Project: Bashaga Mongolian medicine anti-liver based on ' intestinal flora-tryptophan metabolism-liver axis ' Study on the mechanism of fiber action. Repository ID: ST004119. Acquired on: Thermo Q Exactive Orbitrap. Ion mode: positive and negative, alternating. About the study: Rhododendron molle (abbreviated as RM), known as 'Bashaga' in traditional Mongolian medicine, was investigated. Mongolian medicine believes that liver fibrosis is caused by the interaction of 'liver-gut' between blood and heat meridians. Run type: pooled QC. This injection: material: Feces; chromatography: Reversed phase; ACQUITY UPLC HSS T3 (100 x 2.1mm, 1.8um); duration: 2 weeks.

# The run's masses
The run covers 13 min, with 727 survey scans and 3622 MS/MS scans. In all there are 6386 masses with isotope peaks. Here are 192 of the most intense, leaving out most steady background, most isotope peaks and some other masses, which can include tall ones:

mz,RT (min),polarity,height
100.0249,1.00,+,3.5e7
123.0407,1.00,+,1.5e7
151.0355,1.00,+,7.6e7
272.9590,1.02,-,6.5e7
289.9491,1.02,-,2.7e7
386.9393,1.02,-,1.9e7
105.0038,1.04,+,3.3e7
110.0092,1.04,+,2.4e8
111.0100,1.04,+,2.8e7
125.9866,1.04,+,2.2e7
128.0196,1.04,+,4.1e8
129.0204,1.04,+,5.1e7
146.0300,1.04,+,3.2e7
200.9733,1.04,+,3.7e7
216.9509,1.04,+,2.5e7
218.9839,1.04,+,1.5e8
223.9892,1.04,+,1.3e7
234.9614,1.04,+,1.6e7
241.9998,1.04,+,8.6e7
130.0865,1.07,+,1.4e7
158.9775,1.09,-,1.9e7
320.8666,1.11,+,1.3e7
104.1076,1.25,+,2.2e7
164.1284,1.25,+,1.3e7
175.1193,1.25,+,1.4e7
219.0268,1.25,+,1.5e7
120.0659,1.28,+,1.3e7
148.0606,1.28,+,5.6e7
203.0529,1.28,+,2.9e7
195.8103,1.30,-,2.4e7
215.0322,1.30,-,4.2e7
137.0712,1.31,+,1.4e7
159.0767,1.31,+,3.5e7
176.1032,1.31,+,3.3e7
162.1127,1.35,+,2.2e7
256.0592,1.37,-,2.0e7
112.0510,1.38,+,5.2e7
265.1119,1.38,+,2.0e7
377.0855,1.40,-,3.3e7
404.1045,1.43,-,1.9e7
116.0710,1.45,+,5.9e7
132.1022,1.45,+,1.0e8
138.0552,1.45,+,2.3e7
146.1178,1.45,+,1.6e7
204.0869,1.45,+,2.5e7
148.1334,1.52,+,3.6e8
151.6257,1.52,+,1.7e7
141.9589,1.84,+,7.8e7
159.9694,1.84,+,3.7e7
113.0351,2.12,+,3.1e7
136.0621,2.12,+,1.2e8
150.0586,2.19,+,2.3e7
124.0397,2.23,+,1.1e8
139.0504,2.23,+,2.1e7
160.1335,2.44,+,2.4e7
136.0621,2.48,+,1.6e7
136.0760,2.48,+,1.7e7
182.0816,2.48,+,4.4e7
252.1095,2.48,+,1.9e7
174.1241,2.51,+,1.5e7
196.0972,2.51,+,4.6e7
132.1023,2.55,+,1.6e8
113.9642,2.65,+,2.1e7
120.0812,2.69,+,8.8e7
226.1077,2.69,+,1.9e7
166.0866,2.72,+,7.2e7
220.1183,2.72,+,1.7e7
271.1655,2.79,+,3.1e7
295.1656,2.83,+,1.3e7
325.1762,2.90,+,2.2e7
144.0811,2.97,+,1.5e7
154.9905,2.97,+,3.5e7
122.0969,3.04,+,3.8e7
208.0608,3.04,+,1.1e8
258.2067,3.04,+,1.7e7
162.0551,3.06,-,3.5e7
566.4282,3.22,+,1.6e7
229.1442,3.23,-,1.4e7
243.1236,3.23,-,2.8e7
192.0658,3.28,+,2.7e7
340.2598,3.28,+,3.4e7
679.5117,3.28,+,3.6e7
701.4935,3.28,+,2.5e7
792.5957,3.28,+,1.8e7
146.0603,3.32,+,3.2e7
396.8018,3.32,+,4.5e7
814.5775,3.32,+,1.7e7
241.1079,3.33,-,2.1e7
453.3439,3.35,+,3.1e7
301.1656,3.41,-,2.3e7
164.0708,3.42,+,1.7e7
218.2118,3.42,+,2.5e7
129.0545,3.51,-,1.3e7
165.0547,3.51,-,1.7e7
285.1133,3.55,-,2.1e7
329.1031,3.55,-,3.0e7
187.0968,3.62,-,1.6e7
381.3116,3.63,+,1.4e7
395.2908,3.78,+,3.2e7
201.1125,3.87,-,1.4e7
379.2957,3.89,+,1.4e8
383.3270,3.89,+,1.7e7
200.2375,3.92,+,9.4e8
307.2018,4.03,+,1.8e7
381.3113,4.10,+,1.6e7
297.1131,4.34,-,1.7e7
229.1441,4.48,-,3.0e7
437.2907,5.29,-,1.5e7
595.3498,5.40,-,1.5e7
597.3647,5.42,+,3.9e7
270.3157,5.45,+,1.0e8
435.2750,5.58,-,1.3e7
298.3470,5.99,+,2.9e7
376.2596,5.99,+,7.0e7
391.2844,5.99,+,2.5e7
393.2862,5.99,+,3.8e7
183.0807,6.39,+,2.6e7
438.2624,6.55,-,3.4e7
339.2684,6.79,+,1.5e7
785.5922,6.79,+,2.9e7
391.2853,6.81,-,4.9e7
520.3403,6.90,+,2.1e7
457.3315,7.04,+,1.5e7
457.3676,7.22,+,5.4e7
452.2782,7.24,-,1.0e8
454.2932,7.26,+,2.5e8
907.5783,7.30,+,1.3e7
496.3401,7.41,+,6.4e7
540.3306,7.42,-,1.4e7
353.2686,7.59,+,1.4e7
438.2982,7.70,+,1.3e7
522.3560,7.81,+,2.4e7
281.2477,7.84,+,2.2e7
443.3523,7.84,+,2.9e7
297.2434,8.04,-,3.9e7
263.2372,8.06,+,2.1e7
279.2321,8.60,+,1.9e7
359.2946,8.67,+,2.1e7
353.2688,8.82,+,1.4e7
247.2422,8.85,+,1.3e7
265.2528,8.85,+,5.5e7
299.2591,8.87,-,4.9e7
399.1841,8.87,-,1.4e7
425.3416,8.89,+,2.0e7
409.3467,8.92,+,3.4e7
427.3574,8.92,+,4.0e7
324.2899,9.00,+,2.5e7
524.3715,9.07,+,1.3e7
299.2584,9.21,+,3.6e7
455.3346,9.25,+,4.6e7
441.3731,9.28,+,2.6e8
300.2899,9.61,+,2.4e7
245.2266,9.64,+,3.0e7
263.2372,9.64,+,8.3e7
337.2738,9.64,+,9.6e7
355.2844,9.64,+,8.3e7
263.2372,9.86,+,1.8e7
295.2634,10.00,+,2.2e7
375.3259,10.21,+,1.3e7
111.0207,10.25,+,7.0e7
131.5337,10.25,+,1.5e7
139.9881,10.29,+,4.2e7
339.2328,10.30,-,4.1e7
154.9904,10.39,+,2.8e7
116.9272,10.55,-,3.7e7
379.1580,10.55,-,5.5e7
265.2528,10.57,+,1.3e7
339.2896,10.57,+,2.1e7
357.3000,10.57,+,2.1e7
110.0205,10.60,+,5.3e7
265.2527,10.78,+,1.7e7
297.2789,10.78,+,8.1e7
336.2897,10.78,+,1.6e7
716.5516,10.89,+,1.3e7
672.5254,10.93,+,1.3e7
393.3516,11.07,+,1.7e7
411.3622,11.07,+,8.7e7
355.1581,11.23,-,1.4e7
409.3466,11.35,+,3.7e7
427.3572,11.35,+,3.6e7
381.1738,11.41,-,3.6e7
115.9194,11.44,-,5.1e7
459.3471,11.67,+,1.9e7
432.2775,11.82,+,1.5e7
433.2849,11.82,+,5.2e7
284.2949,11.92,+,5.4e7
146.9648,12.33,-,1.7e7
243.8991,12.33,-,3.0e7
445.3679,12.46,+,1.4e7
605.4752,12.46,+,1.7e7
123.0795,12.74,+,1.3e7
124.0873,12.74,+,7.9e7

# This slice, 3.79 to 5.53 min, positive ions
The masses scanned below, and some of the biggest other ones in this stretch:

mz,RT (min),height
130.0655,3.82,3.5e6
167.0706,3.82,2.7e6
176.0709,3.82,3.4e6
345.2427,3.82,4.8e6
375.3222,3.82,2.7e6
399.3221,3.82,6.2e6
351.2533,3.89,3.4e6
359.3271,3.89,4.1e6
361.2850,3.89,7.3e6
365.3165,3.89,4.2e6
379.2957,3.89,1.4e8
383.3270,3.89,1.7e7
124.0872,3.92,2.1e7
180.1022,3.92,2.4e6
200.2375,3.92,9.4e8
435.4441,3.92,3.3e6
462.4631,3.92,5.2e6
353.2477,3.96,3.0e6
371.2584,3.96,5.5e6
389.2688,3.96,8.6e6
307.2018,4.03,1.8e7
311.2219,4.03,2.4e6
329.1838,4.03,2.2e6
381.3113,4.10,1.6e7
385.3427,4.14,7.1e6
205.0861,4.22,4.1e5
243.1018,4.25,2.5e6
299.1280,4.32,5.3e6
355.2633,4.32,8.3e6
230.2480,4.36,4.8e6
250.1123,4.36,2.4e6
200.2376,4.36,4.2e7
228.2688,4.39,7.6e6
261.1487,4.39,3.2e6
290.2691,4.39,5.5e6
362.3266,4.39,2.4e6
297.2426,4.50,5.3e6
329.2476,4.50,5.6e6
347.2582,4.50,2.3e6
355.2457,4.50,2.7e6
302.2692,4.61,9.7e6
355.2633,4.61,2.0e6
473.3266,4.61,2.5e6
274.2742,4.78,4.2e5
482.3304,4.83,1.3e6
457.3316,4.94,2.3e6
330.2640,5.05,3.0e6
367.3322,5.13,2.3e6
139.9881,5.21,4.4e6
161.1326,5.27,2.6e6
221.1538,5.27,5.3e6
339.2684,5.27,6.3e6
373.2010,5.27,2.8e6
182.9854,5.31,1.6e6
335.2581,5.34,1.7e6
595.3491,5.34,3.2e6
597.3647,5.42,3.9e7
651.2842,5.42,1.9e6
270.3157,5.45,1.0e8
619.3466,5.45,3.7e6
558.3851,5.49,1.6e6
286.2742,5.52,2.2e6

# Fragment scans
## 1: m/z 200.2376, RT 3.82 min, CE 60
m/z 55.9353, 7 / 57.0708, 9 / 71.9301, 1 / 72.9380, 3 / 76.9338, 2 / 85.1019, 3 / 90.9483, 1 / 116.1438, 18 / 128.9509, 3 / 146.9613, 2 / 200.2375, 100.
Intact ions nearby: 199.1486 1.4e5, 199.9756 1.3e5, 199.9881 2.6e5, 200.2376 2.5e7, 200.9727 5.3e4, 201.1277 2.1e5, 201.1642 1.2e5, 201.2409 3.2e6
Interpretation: The ion is C13H30N+. Estimated probability 1.00.
Peaks: m/z 57.0708 C4H9+; m/z 85.1019 C6H13+; m/z 116.1438 C7H18N+ (C6H12 lost); m/z 200.2375 precursor

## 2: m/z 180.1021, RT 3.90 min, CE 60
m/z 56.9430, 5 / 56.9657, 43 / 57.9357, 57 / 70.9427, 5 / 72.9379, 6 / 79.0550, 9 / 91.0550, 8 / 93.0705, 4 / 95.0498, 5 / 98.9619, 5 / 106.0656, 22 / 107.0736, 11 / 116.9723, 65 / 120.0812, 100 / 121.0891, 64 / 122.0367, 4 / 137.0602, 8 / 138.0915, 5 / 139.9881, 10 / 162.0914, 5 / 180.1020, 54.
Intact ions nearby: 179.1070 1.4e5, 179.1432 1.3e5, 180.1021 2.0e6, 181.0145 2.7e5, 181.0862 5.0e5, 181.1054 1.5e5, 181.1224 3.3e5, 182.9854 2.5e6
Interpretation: The ion is C10H14NO2+. Estimated probability 0.98.
Peaks: m/z 79.0550 C6H7+; m/z 91.0550 C7H7+ (C3H7NO2 lost); m/z 93.0705 C7H9+ (C3H5NO2 lost); m/z 95.0498 C6H7O+ (C4H7NO lost); m/z 106.0656 C7H8N+ (C3H6O2 lost); m/z 107.0736 C7H9N+•; m/z 120.0812 C8H10N+ (C2H4O2 lost); m/z 121.0891 C8H11N+•; m/z 137.0602 C8H9O2+ (C2H5N lost); m/z 138.0915 C8H12NO+ (C2H2O lost); m/z 162.0914 C10H12NO+ (H2O lost); m/z 180.1020 precursor

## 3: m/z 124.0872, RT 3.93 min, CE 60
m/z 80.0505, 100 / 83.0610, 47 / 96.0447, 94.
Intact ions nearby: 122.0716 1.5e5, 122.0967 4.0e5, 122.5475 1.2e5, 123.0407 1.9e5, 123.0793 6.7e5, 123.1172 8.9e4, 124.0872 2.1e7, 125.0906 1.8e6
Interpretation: The ion is C6H10N3+. Estimated probability 0.97.
Peaks: m/z 80.0505 C5H6N+ (CH4N2 lost); m/z 83.0610 C4H7N2+ (C2H3N lost)

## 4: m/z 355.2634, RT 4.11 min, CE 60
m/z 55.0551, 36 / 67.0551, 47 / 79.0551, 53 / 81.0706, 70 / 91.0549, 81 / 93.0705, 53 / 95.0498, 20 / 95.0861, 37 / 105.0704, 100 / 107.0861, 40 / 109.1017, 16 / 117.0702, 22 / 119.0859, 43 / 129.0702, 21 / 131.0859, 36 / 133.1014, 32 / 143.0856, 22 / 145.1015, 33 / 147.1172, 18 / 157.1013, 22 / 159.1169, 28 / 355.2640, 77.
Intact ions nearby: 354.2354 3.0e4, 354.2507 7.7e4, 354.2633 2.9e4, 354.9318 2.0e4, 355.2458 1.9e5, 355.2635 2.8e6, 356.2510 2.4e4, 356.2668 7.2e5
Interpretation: The ion is C24H35O2+. Estimated probability 0.99. Likely class: Steroids and steroid derivatives.
Peaks: m/z 55.0551 C4H7+; m/z 67.0551 C5H7+; m/z 79.0551 C6H7+; m/z 81.0706 C6H9+; m/z 91.0549 C7H7+; m/z 93.0705 C7H9+; m/z 95.0498 C6H7O+; m/z 95.0861 C7H11+; m/z 105.0704 C8H9+; m/z 107.0861 C8H11+; m/z 109.1017 C8H13+; m/z 117.0702 C9H9+; m/z 119.0859 C9H11+; m/z 129.0702 C10H9+; m/z 131.0859 C10H11+; m/z 133.1014 C10H13+; m/z 143.0856 C11H11+; m/z 145.1015 C11H13+; m/z 147.1172 C11H15+; m/z 157.1013 C12H13+; m/z 159.1169 C12H15+; m/z 355.2640 precursor

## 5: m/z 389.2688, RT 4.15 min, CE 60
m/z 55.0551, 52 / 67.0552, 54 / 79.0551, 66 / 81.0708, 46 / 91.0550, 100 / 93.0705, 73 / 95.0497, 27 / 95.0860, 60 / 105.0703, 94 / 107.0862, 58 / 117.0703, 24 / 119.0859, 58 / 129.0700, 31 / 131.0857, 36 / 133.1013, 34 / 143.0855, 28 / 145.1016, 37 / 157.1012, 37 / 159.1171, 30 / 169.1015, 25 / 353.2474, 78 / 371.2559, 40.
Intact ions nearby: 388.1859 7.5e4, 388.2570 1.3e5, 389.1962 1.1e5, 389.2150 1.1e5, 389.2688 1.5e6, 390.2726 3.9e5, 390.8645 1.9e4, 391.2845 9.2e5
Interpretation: The ion is C24H37O4+. Estimated probability 0.99.
Peaks: m/z 55.0551 C4H7+; m/z 67.0552 C5H7+; m/z 79.0551 C6H7+; m/z 81.0708 C6H9+; m/z 91.0550 C7H7+; m/z 93.0705 C7H9+; m/z 95.0497 C6H7O+; m/z 95.0860 C7H11+; m/z 105.0703 C8H9+; m/z 107.0862 C8H11+; m/z 117.0703 C9H9+; m/z 119.0859 C9H11+; m/z 129.0700 C10H9+; m/z 131.0857 C10H11+; m/z 133.1013 C10H13+; m/z 143.0855 C11H11+; m/z 145.1016 C11H13+; m/z 157.1012 C12H13+; m/z 159.1171 C12H15+; m/z 169.1015 C13H13+

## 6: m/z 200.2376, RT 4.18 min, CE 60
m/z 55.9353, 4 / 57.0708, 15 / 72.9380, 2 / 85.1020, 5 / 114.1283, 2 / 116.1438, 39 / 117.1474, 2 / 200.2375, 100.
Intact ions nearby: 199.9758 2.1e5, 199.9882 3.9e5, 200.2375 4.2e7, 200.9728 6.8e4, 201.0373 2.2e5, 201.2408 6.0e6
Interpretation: The ion is C13H30N+. Estimated probability 1.00. Likely class: Organonitrogen compounds.
Peaks: m/z 57.0708 C4H9+; m/z 85.1020 C6H13+; m/z 114.1283 C7H16N+ (C6H14 lost); m/z 116.1438 C7H18N+ (C6H12 lost); m/z 200.2375 precursor

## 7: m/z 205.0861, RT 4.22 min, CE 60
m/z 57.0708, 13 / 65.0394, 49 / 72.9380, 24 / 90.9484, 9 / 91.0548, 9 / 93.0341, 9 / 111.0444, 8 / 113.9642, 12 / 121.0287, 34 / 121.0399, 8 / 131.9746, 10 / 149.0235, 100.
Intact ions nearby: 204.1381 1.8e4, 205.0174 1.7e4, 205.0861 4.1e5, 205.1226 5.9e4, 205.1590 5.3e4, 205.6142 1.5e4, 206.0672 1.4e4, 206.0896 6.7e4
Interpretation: [M+H-H2O]+ of C12H14O4: Monobutyl phthalate, CCCCOC(=O)c1ccccc1C(=O)O, or an isomer much like it. Estimated probability 0.90. Likely class: Benzene and substituted derivatives.
Peaks: m/z 57.0708 C4H9+; m/z 65.0394 C5H5+; m/z 91.0548 C7H7+; m/z 93.0341 C6H5O+; m/z 111.0444 C6H7O2+ (C6H6O lost); m/z 121.0287 C7H5O2+ (C5H8O lost); m/z 149.0235 C8H5O3+ (C4H8 lost)
Structure candidates for C12H14O4 [M+H-H2O]+, most likely first: Monobutyl phthalate, CCCCOC(=O)c1ccccc1C(=O)O, p=46%; something else, p=54%

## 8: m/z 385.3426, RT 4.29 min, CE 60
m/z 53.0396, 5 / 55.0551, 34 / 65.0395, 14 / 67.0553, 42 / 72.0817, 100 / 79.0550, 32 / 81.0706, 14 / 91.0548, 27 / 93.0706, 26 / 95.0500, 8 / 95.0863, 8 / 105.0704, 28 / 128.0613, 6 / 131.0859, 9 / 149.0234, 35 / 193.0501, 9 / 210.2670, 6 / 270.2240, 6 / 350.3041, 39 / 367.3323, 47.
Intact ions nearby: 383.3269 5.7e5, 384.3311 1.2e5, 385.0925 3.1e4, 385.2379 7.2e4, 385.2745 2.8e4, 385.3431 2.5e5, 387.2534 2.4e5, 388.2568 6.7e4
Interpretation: Ion C22H45N2O3+, likely [M+H]+ of C22H44N2O3; structure open. Estimated probability 0.93. Likely class: Fatty Acyls.
Peaks: m/z 53.0396 C4H5+; m/z 55.0551 C4H7+; m/z 65.0395 C5H5+; m/z 67.0553 C5H7+; m/z 72.0817 C4H10N+; m/z 79.0550 C6H7+; m/z 81.0706 C6H9+; m/z 91.0548 C7H7+; m/z 93.0706 C7H9+; m/z 95.0500 C6H7O+; m/z 95.0863 C7H11+; m/z 105.0704 C8H9+; m/z 131.0859 C10H11+

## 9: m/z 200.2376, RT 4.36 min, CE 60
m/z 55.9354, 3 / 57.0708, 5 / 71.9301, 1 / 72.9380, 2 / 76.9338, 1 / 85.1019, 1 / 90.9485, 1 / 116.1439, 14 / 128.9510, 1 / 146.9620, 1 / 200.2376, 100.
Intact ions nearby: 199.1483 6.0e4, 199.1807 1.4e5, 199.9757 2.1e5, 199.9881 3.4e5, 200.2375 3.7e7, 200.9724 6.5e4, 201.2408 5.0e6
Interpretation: The ion is C13H30N+. Estimated probability 1.00. Likely class: Organonitrogen compounds.
Peaks: m/z 57.0708 C4H9+; m/z 85.1019 C6H13+; m/z 116.1439 C7H18N+ (C6H12 lost); m/z 200.2376 precursor

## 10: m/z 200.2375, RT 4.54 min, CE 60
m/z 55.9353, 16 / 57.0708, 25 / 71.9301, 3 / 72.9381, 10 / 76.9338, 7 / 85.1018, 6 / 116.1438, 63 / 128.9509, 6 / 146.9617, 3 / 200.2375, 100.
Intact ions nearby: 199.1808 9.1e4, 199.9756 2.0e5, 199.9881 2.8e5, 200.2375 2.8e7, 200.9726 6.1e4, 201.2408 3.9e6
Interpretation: The ion is C13H30N+. Estimated probability 1.00. Likely class: Organonitrogen compounds.
Peaks: m/z 57.0708 C4H9+; m/z 85.1018 C6H13+; m/z 116.1438 C7H18N+ (C6H12 lost); m/z 200.2375 precursor

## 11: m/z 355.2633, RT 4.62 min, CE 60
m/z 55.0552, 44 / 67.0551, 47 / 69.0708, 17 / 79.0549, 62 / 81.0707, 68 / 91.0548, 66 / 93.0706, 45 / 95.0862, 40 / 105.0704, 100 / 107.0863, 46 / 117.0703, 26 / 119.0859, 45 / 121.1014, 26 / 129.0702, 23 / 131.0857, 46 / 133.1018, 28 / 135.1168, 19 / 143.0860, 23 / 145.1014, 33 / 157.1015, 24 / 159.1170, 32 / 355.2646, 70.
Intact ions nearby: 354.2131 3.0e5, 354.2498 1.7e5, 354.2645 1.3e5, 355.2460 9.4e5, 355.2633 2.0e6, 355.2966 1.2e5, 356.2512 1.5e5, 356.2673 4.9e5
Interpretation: The ion is C24H35O2+. Estimated probability 0.99.
Peaks: m/z 55.0552 C4H7+; m/z 67.0551 C5H7+; m/z 69.0708 C5H9+; m/z 79.0549 C6H7+; m/z 81.0707 C6H9+; m/z 91.0548 C7H7+; m/z 93.0706 C7H9+; m/z 95.0862 C7H11+; m/z 105.0704 C8H9+; m/z 107.0863 C8H11+; m/z 117.0703 C9H9+; m/z 119.0859 C9H11+; m/z 121.1014 C9H13+; m/z 129.0702 C10H9+; m/z 131.0857 C10H11+; m/z 133.1018 C10H13+; m/z 135.1168 C10H15+; m/z 143.0860 C11H11+; m/z 145.1014 C11H13+; m/z 157.1015 C12H13+; m/z 159.1170 C12H15+; m/z 355.2646 precursor

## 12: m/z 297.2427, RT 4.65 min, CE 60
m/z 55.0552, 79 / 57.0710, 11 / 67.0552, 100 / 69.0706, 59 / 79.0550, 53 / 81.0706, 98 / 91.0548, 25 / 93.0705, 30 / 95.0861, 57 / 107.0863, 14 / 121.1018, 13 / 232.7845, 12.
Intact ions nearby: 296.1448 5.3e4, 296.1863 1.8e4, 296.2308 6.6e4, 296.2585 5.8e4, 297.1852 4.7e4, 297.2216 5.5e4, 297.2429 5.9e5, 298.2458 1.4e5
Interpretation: The ion is C18H33O3+. Estimated probability 1.00.
Peaks: m/z 55.0552 C4H7+; m/z 57.0710 C4H9+; m/z 67.0552 C5H7+; m/z 69.0706 C5H9+; m/z 79.0550 C6H7+; m/z 81.0706 C6H9+; m/z 91.0548 C7H7+; m/z 93.0705 C7H9+; m/z 95.0861 C7H11+; m/z 107.0863 C8H11+; m/z 121.1018 C9H13+

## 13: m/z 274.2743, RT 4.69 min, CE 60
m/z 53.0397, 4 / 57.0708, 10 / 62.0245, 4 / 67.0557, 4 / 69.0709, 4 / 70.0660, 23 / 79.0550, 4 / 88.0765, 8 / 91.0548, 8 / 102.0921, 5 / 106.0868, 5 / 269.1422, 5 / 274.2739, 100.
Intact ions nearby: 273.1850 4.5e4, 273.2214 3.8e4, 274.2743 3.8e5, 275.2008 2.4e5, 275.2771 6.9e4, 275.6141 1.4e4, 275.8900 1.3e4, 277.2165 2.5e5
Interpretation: The ion is C16H36NO2+. Estimated probability 1.00. Likely class: Fatty Acyls.
Peaks: m/z 53.0397 C4H5+; m/z 57.0708 C4H9+; m/z 69.0709 C5H9+; m/z 79.0550 C6H7+; m/z 274.2739 precursor

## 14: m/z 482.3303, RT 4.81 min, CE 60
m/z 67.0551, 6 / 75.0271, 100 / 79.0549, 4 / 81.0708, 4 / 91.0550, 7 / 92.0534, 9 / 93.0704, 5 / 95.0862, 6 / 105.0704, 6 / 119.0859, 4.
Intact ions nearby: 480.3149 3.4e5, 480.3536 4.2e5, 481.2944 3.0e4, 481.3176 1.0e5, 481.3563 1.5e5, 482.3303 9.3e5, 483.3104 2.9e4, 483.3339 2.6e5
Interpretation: The ion is C27H48NO4S+. Estimated probability 0.98. Likely class: Steroids and steroid derivatives.
Peaks: m/z 67.0551 C5H7+; m/z 75.0271 C3H7S+; m/z 79.0549 C6H7+; m/z 81.0708 C6H9+; m/z 91.0550 C7H7+; m/z 92.0534 C3H10NS+; m/z 93.0704 C7H9+; m/z 95.0862 C7H11+; m/z 105.0704 C8H9+; m/z 119.0859 C9H11+

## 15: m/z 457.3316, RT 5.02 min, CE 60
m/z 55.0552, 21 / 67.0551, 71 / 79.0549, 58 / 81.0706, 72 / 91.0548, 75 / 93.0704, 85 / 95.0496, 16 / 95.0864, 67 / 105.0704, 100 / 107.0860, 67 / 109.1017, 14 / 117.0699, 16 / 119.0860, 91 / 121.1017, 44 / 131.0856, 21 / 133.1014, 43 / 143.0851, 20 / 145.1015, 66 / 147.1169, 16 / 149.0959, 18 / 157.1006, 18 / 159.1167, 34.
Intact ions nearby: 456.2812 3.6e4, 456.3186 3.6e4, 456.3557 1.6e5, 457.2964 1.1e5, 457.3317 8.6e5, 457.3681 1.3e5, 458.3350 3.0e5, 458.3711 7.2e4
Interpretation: The ion is C29H45O4+. Estimated probability 0.99.
Peaks: m/z 55.0552 C4H7+; m/z 67.0551 C5H7+; m/z 79.0549 C6H7+; m/z 81.0706 C6H9+; m/z 91.0548 C7H7+; m/z 93.0704 C7H9+; m/z 95.0496 C6H7O+; m/z 95.0864 C7H11+; m/z 105.0704 C8H9+; m/z 107.0860 C8H11+; m/z 109.1017 C8H13+; m/z 117.0699 C9H9+; m/z 119.0860 C9H11+; m/z 121.1017 C9H13+; m/z 131.0856 C10H11+; m/z 133.1014 C10H13+; m/z 145.1015 C11H13+; m/z 147.1169 C11H15+; m/z 149.0959 C10H13O+

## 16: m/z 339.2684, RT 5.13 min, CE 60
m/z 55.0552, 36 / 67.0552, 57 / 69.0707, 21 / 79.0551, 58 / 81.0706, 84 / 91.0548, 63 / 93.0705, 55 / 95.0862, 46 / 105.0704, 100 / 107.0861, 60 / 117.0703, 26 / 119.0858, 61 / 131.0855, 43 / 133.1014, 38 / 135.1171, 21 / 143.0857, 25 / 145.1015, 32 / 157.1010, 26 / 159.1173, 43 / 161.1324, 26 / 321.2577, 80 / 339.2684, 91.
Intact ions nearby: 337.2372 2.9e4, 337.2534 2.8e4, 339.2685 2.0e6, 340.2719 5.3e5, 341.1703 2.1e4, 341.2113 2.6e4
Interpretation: The ion is C24H35O+. Estimated probability 0.97.
Peaks: m/z 55.0552 C4H7+; m/z 67.0552 C5H7+; m/z 69.0707 C5H9+; m/z 79.0551 C6H7+; m/z 81.0706 C6H9+; m/z 91.0548 C7H7+; m/z 93.0705 C7H9+; m/z 95.0862 C7H11+; m/z 105.0704 C8H9+; m/z 107.0861 C8H11+; m/z 117.0703 C9H9+; m/z 119.0858 C9H11+; m/z 131.0855 C10H11+; m/z 133.1014 C10H13+; m/z 135.1171 C10H15+; m/z 143.0857 C11H11+; m/z 145.1015 C11H13+; m/z 157.1010 C12H13+; m/z 159.1173 C12H15+; m/z 161.1324 C12H17+; m/z 339.2684 precursor

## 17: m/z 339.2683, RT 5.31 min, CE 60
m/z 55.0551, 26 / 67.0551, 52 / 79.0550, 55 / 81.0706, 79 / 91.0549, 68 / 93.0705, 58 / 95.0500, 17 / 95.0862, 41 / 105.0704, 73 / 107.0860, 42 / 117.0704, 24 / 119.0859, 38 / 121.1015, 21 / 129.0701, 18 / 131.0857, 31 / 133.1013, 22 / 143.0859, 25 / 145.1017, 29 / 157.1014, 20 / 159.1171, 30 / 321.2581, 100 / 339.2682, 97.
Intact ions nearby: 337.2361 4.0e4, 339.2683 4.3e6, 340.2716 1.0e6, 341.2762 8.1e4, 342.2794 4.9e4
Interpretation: The ion is C24H35O+. Estimated probability 0.97.
Peaks: m/z 55.0551 C4H7+; m/z 67.0551 C5H7+; m/z 79.0550 C6H7+; m/z 81.0706 C6H9+; m/z 91.0549 C7H7+; m/z 93.0705 C7H9+; m/z 95.0500 C6H7O+; m/z 95.0862 C7H11+; m/z 105.0704 C8H9+; m/z 107.0860 C8H11+; m/z 117.0704 C9H9+; m/z 119.0859 C9H11+; m/z 121.1015 C9H13+; m/z 129.0701 C10H9+; m/z 131.0857 C10H11+; m/z 133.1013 C10H13+; m/z 143.0859 C11H11+; m/z 145.1017 C11H13+; m/z 157.1014 C12H13+; m/z 159.1171 C12H15+; m/z 339.2682 precursor

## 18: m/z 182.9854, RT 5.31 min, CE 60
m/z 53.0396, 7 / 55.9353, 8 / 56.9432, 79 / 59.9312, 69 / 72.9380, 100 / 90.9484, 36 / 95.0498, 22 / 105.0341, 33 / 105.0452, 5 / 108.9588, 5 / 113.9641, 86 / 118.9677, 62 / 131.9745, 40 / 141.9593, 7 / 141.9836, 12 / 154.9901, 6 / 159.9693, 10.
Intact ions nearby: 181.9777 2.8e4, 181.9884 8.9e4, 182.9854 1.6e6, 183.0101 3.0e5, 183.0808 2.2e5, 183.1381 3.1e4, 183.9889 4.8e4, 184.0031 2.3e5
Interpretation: Reads as inorganic or metal-containing ion. Estimated probability 0.80.

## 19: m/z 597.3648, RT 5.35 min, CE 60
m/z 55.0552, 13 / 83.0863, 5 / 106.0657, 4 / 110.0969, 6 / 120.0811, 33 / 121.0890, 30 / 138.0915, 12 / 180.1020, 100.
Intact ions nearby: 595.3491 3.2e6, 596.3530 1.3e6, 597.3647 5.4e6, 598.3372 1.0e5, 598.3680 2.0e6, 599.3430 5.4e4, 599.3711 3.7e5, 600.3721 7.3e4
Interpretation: [M+H]+ of C33H48N4O6, probably Stercobilinogen, CCC1C(=O)NC(Cc2[nH]c(Cc3[nH]c(CC4NC(=O)C(C)C4CC)c(C)c3CCC(=O)O)c(CCC(=O)O)c2C)C1C. Another ion of the same compound would help confirm this. Estimated probability 0.72.
Peaks: m/z 55.0552 C4H7+; m/z 83.0863 C6H11+; m/z 106.0657 C7H8N+; m/z 110.0969 C7H12N+; m/z 120.0811 C8H10N+; m/z 121.0890 C8H11N+•; m/z 138.0915 C8H12NO+; m/z 180.1020 C10H14NO2+

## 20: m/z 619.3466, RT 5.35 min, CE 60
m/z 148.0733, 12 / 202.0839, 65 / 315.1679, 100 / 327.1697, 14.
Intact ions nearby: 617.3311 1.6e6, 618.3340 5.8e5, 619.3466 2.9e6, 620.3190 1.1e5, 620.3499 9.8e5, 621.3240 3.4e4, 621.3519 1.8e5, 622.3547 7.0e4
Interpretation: Appears at about the same time as scan 19, and the two masses fit one molecule, C33H48N4O6, as [M+H]+ there and [M+Na]+ here. [M+Na]+ of C33H48N4O6, probably Stercobilinogen, CCC1C(=O)NC(Cc2[nH]c(Cc3[nH]c(CC4NC(=O)C(C)C4CC)c(C)c3CCC(=O)O)c(CCC(=O)O)c2C)C1C. Estimated probability 0.77.
Peaks: m/z 202.0839 C7H12N3O4+; m/z 315.1679 C13H23N4O5+; m/z 327.1697 C17H24N2NaO3+
Structure candidates for C33H48N4O6 [M+Na]+, most likely first: Stercobilinogen, CCC1C(=O)NC(Cc2[nH]c(Cc3[nH]c(CC4NC(=O)C(C)C4CC)c(C)c3CCC(=O)O)c(CCC(=O)O)c2C)C1C, p=77%; something else, p=23%

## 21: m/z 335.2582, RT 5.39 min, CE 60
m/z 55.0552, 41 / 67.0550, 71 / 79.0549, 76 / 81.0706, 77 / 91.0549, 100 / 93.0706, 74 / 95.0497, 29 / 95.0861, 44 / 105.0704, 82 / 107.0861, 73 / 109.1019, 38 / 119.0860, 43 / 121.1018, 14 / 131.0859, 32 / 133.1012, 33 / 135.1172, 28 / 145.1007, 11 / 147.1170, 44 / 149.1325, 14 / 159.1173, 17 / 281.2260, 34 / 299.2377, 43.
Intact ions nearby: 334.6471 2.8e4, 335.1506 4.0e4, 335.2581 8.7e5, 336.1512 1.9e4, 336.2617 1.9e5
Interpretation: A weak lead: MG 18:3, C21H36O4, [M+H-H2O]+. Estimated probability 0.66.
Peaks: m/z 55.0552 C4H7+; m/z 67.0550 C5H7+; m/z 79.0549 C6H7+; m/z 81.0706 C6H9+; m/z 91.0549 C7H7+; m/z 93.0706 C7H9+; m/z 95.0497 C6H7O+; m/z 95.0861 C7H11+; m/z 105.0704 C8H9+; m/z 107.0861 C8H11+; m/z 109.1019 C8H13+; m/z 119.0860 C9H11+; m/z 121.1018 C9H13+; m/z 131.0859 C10H11+; m/z 133.1012 C10H13+; m/z 135.1172 C10H15+; m/z 147.1170 C11H15+; m/z 149.1325 C11H17+; m/z 159.1173 C12H15+; m/z 299.2377 C21H31O+ (2 H2O lost)

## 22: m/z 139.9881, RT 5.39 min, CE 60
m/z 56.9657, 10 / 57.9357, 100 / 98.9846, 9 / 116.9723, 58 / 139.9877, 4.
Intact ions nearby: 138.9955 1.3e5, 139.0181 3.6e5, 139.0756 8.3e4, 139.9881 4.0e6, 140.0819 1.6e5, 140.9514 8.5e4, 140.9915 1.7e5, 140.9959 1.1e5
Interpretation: Reads as inorganic or metal-containing ion. Estimated probability 0.80.

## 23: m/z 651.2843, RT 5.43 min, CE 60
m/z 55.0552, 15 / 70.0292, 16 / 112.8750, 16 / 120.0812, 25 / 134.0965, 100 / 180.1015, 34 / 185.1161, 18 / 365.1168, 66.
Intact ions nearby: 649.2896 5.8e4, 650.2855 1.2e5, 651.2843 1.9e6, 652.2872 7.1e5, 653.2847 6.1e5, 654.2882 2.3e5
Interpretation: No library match. No formula scored well. Fragments with one fitting formula: 120.0812 C8H10N+, 70.0292 C3H4NO+. Possible markers: 120.0812 (phenylalanine immonium).

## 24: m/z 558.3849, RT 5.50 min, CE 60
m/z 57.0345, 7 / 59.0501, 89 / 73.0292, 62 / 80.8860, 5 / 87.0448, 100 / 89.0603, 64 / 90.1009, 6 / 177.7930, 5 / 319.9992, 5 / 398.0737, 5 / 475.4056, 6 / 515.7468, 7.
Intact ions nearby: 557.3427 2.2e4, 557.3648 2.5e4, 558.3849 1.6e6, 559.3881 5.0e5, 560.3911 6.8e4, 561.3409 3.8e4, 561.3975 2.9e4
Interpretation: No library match. No formula scored well. Fragments with one fitting formula: 89.0603 C4H9O2+, 87.0448 C4H7O2+, 73.0292 C3H5O2+. Possible markers: 89.0603 (polyethylene glycol unit).

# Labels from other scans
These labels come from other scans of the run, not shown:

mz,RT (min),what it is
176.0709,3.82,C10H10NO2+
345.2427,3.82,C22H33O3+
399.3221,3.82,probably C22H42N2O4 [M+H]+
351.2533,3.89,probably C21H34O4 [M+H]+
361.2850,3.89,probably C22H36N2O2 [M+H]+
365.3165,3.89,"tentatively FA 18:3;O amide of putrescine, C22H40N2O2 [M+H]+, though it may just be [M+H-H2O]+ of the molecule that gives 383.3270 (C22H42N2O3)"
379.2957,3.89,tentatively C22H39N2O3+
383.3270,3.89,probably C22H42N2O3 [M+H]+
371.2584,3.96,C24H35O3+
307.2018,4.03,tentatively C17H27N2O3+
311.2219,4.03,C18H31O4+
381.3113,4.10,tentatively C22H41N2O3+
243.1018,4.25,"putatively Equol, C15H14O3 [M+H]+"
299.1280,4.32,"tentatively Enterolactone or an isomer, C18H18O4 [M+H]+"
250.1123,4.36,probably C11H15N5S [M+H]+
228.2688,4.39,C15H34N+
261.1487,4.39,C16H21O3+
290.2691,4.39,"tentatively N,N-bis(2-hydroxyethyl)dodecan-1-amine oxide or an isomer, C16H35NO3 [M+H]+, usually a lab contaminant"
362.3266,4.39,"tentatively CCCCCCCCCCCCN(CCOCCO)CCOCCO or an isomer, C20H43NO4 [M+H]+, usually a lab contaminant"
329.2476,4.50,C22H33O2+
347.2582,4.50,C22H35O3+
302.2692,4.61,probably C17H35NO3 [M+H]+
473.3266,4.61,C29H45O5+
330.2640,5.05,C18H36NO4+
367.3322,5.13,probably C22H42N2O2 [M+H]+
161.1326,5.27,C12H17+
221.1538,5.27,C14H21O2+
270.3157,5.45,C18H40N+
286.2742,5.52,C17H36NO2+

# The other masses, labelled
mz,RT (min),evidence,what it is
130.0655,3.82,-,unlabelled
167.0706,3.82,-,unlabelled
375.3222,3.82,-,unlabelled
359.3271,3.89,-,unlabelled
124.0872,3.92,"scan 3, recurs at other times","C6H10N3+ (perhaps background, or a peak's tail)"
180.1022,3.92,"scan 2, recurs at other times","C10H14NO2+ (perhaps background, or a peak's tail)"
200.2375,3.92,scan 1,C13H30N+
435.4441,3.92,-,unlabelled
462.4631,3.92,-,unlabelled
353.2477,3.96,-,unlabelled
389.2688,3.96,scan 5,C24H37O4+
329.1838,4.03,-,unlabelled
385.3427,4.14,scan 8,probably C22H44N2O3 [M+H]+
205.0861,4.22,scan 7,"Monobutyl phthalate or an isomer, C12H14O4 [M+H-H2O]+, usually a lab contaminant"
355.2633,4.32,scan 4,C24H35O2+
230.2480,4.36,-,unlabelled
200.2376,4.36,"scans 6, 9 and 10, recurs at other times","C13H30N+ (perhaps background, or a peak's tail)"
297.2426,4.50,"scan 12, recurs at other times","C18H33O3+ (perhaps background, or a peak's tail)"
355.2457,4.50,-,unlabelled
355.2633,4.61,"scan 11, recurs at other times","C24H35O2+ (perhaps background, or a peak's tail)"
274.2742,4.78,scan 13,C16H36NO2+
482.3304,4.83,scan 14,C27H48NO4S+
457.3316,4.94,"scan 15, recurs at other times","C29H45O4+ (perhaps background, or a peak's tail)"
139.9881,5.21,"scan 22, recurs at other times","probably an inorganic or metal-containing ion (perhaps background, or a peak's tail)"
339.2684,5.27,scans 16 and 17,C24H35O+
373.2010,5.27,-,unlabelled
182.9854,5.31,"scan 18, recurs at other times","probably an inorganic or metal-containing ion (perhaps background, or a peak's tail)"
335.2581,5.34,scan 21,"tentatively MG 18:3, C21H36O4 [M+H-H2O]+"
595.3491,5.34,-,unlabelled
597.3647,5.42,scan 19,"likely Stercobilinogen, C33H48N4O6 [M+H]+"
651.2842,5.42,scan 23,unlabelled
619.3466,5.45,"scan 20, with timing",probably [M+Na]+ of the molecule that gives 597.3647 (likely Stercobilinogen)
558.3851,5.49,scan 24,unlabelled

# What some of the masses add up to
- At 5.42 min, 2 masses probably come from one molecule, likely Stercobilinogen (C33H48N4O6): 597.3647 [M+H]+ and 619.3466 [M+Na]+.